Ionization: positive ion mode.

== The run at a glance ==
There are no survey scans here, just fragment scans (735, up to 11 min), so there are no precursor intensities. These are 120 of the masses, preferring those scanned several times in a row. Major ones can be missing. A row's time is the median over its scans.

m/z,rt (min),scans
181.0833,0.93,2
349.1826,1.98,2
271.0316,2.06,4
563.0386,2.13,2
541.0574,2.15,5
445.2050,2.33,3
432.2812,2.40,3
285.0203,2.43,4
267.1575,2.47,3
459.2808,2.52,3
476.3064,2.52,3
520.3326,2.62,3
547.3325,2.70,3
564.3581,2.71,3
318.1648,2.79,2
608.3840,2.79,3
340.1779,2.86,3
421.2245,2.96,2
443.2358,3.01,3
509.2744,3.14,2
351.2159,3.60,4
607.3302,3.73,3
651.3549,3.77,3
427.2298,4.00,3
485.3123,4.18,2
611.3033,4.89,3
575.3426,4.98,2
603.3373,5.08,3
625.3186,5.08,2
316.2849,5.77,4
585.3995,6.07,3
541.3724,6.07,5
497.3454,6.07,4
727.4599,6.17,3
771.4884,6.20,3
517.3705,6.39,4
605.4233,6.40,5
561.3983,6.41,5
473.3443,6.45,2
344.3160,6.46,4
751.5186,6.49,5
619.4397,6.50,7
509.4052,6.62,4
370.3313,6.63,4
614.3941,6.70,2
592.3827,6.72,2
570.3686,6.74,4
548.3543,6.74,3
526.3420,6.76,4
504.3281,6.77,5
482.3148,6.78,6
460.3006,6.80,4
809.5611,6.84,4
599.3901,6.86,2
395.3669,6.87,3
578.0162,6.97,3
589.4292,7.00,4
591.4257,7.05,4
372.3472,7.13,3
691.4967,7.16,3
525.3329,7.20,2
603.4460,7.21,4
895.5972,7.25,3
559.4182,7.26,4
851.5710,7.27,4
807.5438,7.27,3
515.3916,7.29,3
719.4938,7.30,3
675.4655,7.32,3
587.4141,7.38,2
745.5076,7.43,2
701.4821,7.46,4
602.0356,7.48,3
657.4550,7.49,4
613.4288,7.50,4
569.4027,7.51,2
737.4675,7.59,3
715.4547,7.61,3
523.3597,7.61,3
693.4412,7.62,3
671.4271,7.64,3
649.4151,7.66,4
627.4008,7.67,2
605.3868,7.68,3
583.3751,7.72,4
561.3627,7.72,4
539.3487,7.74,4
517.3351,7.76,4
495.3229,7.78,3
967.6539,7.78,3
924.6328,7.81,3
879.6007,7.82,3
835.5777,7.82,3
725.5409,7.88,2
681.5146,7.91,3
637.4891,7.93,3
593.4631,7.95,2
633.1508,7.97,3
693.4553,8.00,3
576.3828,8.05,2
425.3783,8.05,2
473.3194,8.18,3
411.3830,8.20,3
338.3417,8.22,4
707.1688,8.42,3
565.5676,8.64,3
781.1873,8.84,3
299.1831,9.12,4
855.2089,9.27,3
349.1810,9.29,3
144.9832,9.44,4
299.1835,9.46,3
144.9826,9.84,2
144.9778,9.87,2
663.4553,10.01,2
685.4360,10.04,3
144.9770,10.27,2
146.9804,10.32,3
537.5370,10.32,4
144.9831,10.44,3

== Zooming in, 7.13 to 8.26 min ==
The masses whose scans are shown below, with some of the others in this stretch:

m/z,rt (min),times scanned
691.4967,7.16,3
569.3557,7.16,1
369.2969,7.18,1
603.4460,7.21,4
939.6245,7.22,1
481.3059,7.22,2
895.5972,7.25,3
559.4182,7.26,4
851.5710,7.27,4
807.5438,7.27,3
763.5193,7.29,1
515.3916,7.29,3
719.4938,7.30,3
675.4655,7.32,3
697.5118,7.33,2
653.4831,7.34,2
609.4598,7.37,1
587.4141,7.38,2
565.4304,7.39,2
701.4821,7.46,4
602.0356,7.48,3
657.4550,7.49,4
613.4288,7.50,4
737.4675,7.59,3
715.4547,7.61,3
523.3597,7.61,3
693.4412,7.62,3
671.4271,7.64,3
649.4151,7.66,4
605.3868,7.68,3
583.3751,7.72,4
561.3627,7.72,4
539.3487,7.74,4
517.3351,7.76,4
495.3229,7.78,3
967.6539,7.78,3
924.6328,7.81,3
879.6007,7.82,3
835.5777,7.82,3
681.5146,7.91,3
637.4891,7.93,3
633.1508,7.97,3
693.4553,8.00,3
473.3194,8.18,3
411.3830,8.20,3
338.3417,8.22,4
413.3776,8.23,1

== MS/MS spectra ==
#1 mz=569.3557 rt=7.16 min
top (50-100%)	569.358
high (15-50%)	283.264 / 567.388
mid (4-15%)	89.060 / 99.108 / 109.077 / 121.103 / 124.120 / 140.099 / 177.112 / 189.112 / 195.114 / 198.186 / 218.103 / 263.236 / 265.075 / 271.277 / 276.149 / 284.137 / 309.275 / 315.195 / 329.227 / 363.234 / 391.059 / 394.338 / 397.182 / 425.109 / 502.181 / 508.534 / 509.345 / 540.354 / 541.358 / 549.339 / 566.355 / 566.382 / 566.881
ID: Neutral losses: CO to 541.358. Small ions: 89.060 C4H9O2+.

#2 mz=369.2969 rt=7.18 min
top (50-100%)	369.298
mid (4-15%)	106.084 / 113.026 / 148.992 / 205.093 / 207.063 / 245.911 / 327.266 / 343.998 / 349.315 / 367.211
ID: The ion is C20H42NaO4+. This ion alone may not settle the call.

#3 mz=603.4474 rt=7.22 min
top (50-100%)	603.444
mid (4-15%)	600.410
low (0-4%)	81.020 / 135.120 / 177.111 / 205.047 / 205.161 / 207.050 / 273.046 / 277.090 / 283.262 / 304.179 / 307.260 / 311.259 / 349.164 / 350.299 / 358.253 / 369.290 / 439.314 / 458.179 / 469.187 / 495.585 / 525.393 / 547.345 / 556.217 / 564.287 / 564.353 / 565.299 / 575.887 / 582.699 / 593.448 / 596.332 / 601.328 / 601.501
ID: Ion formula probably C31H64NaO9+. This ion alone may not settle the call.

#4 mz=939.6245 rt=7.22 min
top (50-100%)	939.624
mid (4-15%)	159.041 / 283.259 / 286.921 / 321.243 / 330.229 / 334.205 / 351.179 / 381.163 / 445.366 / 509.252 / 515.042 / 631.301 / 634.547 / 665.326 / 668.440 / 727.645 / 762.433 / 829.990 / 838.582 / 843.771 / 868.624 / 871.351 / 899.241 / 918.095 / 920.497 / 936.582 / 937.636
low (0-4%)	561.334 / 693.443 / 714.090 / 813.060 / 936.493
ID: Ion formula probably C46H92NaO17+. A better scan would help confirm this.

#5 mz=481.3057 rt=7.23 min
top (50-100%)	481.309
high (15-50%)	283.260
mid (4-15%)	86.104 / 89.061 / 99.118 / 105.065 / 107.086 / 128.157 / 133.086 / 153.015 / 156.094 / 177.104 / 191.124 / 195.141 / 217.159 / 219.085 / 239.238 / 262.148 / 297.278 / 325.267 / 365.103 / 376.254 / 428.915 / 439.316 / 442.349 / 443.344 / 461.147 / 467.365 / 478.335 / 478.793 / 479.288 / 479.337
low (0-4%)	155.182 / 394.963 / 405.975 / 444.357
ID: Small ions: 133.086 C6H13O3+, 105.065 C3H9N2O2+.

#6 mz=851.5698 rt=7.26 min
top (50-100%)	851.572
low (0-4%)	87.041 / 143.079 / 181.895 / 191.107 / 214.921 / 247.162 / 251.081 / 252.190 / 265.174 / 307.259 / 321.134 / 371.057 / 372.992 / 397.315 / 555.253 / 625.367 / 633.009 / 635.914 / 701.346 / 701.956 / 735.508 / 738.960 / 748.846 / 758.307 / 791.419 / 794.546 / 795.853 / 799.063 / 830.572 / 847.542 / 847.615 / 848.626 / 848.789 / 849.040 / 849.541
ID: Ion formula probably C42H84NaO15+. This ion alone may not settle the call.

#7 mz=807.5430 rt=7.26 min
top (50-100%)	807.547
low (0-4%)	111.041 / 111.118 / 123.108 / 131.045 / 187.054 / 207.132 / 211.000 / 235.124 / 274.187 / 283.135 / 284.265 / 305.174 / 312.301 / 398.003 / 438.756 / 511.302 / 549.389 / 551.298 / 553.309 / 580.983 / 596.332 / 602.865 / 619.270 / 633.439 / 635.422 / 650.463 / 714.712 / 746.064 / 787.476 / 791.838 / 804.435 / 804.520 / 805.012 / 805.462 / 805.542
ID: Ion formula probably C40H80NaO14+. This ion alone may not settle the call.

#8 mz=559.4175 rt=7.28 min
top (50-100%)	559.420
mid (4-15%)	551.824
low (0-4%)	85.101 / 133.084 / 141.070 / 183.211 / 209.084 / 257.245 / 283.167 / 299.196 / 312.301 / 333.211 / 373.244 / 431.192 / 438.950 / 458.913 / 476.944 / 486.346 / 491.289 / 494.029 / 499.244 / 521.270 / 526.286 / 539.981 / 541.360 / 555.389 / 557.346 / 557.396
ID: Ion formula probably C29H60NaO8+. A better scan would help confirm this.

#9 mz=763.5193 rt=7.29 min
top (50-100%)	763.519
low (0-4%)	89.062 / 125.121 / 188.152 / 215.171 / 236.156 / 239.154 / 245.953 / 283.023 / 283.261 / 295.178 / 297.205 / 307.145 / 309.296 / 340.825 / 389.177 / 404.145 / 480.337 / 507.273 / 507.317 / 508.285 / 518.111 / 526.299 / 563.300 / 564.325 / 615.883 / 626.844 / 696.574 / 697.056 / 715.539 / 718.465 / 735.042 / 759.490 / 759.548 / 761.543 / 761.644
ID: Ion formula probably C38H76NaO13+. This ion alone may not settle the call.

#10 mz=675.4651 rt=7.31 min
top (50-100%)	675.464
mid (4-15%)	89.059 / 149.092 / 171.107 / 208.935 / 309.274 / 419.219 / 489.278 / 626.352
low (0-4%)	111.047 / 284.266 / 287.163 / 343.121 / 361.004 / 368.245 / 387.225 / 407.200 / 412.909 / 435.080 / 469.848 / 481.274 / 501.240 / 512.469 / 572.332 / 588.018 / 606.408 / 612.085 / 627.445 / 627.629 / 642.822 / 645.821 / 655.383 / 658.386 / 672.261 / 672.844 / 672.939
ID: Ion formula probably C34H68NaO11+. A better scan would help confirm this.

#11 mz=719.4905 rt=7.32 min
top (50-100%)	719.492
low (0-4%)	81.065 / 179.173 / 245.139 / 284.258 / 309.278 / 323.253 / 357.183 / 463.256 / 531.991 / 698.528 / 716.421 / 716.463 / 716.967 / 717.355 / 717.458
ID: Ion formula probably C36H72NaO12+. A better scan would help confirm this.

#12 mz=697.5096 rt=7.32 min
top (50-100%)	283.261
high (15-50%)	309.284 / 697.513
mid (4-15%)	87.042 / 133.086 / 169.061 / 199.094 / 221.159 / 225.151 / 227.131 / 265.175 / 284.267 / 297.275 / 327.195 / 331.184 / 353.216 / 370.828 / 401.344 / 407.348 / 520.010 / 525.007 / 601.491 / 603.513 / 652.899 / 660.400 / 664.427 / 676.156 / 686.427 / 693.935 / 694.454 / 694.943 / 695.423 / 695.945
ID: Ion formula probably C36H73O12+.
Possible structures for C36H72O12 [M+H]+ (probability): CCCCCCCCCCCCCCCC(=O)OCCOCCOCCOCCOCCOCCOCCOCCOCCOCCO, p=14% | other, p=86%
Assigned peaks: 697.513 precursor | 353.216 C16H33O8+ | 327.195 C21H27O3+ | 283.261 C18H35O2+ | 133.086 C6H13O3+

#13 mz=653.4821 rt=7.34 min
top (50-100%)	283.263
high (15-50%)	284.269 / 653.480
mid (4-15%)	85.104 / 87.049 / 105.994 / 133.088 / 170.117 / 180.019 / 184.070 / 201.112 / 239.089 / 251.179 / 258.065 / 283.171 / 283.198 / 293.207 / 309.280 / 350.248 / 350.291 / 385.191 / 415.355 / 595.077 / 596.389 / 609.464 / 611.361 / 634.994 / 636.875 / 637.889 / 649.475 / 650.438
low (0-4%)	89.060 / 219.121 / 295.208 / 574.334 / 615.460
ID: Ion formula probably C34H69O11+. A better scan would help confirm this.
Assigned peaks: 653.480 precursor | 309.280 C20H37O2+ | 283.263 C18H35O2+ | 251.179 C19H23+ | 201.112 C10H17O4+

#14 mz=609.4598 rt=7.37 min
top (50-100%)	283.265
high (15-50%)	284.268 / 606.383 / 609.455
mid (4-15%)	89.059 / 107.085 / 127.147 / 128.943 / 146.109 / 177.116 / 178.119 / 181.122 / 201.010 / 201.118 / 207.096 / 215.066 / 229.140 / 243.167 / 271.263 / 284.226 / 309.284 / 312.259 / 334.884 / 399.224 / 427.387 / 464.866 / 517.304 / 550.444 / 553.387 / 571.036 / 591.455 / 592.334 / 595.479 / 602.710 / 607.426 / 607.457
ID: Ion formula probably C32H65O10+. A better scan would help confirm this.

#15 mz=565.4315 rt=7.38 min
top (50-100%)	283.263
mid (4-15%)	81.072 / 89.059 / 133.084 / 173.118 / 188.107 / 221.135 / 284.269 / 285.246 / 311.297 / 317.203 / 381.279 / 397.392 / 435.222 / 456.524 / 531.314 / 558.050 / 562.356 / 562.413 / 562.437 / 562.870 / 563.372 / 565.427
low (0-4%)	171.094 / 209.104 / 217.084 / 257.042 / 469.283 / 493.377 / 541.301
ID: Ion formula probably C30H61O9+.
Possible structures for C30H60O9 [M+H]+ (probability): CCCCCCCCCCCCCCCC(=O)OCCOCCOCCOCCOCCOCCOCCO, p=6% | C=C(COCCOCCOCCOCCOCCOCCO)OCOCCCCCCCCCCCCCC, p=4% | other, p=90%
Assigned peaks: 565.427 precursor | 283.263 C18H35O2+ | 173.118 C9H17O3+ | 89.059 C4H9O2+

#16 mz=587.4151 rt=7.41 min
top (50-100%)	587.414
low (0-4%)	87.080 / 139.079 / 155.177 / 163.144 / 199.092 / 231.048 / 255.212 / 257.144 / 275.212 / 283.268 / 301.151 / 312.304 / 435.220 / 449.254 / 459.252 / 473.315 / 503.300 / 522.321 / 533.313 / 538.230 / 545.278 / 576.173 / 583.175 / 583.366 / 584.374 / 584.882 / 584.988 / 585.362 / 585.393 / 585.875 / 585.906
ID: Ion formula probably C30H60NaO9+. A better scan would help confirm this.

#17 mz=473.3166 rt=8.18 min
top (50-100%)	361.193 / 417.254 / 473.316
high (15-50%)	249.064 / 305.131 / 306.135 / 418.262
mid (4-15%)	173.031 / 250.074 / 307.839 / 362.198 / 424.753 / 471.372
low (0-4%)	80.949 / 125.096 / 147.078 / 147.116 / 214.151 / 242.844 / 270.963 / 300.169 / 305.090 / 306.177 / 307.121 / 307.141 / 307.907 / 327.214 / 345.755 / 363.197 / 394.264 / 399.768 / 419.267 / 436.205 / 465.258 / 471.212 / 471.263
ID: Likely formula C29H45O3P ([M+H]+, ion C29H46O3P+). Likely class: Benzene and substituted derivatives.
Possible structures for C29H45O3P [M+H]+ (probability): CC(C)(C)c1ccc(OP(C)(=O)Oc2ccc(C(C)(C)C)cc2C(C)(C)C)c(C(C)(C)C)c1, p=25% | bis(2,4-ditert-butylphenyl) methyl phosphite, COP(Oc1ccc(C(C)(C)C)cc1C(C)(C)C)Oc1ccc(C(C)(C)C)cc1C(C)(C)C, p=14% | Cc1cc(C(C)(C)C)c(OP(O)Oc2ccc(C(C)(C)C)cc2C(C)(C)C)c(C(C)(C)C)c1, p=11% | other, p=50%
Assigned peaks: 473.316 precursor | 418.262 C25H39O3P+• | 417.254 C25H38O3P+ | 361.193 C21H30O3P+ | 305.131 C17H22O3P+ | 250.074 C13H15O3P+• | 147.116 C11H15+

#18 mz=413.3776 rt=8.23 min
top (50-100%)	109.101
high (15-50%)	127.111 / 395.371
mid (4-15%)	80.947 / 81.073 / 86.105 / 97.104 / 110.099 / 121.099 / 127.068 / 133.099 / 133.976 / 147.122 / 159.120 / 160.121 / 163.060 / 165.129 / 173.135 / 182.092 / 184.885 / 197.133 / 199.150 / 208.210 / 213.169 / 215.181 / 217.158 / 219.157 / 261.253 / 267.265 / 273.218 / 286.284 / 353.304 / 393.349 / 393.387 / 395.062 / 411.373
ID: The ion is C29H49O+. Likely class: Steroids and steroid derivatives.
Possible structures for C29H48O [M+H]+ (probability): 24-Methylenelophenol, C=C(CCC(C)C1CCC2C3=CCC4C(C)C(O)CCC4(C)C3CCC21C)C(C)C, p=25% | CC(C)CCCC(C)C1CCC2(C)C3=CCC4C(C)C(O)CCC4(C)C3=CCC12C, p=12% | 4,4-dimethyl-8,14-cholestadien-3beta-ol, CC(C)CCCC(C)C1CC=C2C3=C(CCC21C)C1(C)CCC(O)C(C)(C)C1CC3, p=8% | (3beta,4alpha,5alpha,23E)-4-Methylergosta-7,23-dien-3-ol, CC(=CCC(C)C1CCC2C3=CCC4C(C)C(O)CCC4(C)C3CCC21C)C(C)C, p=8% | other, p=47%
Assigned peaks: 217.158 C15H21O+ | 197.133 C15H17+ | 127.111 C8H15O+ | 109.101 C8H13+

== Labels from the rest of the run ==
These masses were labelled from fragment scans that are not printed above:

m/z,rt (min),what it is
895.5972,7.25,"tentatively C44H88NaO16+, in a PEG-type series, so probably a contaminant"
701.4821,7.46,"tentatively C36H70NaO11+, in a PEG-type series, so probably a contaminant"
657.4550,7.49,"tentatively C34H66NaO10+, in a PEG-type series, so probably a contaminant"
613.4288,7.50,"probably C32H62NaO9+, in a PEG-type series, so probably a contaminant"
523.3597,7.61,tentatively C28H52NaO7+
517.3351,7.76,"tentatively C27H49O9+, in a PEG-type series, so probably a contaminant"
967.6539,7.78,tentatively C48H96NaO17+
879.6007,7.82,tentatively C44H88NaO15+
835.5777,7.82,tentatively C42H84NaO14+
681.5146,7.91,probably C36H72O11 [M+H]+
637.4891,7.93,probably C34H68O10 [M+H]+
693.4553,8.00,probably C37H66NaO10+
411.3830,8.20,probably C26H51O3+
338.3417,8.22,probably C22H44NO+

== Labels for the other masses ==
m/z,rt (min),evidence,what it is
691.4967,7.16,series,"probably a PEG-type polymer or detergent, one of a series 44.026 Da apart in neutral mass"
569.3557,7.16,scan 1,unknown
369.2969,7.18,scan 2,probably C20H42NaO4+
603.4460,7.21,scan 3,"tentatively C31H64NaO9+, in a PEG-type series, so probably a contaminant"
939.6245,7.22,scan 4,"tentatively C46H92NaO17+, in a PEG-type series, so probably a contaminant"
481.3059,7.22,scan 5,unknown
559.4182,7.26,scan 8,"tentatively C29H60NaO8+, in a PEG-type series, so probably a contaminant"
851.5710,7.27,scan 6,"tentatively C42H84NaO15+, in a PEG-type series, so probably a contaminant"
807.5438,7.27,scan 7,"tentatively C40H80NaO14+, in a PEG-type series, so probably a contaminant"
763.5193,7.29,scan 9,"tentatively C38H76NaO13+, in a PEG-type series, so probably a contaminant"
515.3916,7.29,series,"probably a PEG-type polymer or detergent, one of a series 44.026 Da apart in neutral mass"
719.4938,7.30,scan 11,"tentatively C36H72NaO12+, in a PEG-type series, so probably a contaminant"
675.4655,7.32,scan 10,"tentatively C34H68NaO11+, in a PEG-type series, so probably a contaminant"
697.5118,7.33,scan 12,tentatively C36H73O12+
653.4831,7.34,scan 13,tentatively C34H69O11+
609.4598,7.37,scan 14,tentatively C32H65O10+
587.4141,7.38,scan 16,tentatively C30H60NaO9+
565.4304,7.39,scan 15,tentatively C30H61O9+
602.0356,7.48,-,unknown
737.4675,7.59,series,"probably a PEG-type polymer or detergent, one of a series 44.026 Da apart in neutral mass"
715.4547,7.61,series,"probably a PEG-type polymer or detergent, one of a series 44.026 Da apart in neutral mass"
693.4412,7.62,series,"probably a PEG-type polymer or detergent, one of a series 44.026 Da apart in neutral mass"
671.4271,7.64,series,"probably a PEG-type polymer or detergent, one of a series 44.026 Da apart in neutral mass"
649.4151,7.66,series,"probably a PEG-type polymer or detergent, one of a series 44.026 Da apart in neutral mass"
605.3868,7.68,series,"probably a PEG-type polymer or detergent, one of a series 44.026 Da apart in neutral mass"
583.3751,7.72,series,"probably a PEG-type polymer or detergent, one of a series 44.026 Da apart in neutral mass"
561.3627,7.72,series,"probably a PEG-type polymer or detergent, one of a series 44.026 Da apart in neutral mass"
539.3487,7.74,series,"probably a PEG-type polymer or detergent, one of a series 44.026 Da apart in neutral mass"
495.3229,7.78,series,"probably a PEG-type polymer or detergent, one of a series 44.026 Da apart in neutral mass"
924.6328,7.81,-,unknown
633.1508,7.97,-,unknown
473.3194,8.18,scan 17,probably C29H45O3P [M+H]+
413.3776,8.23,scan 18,C29H49O+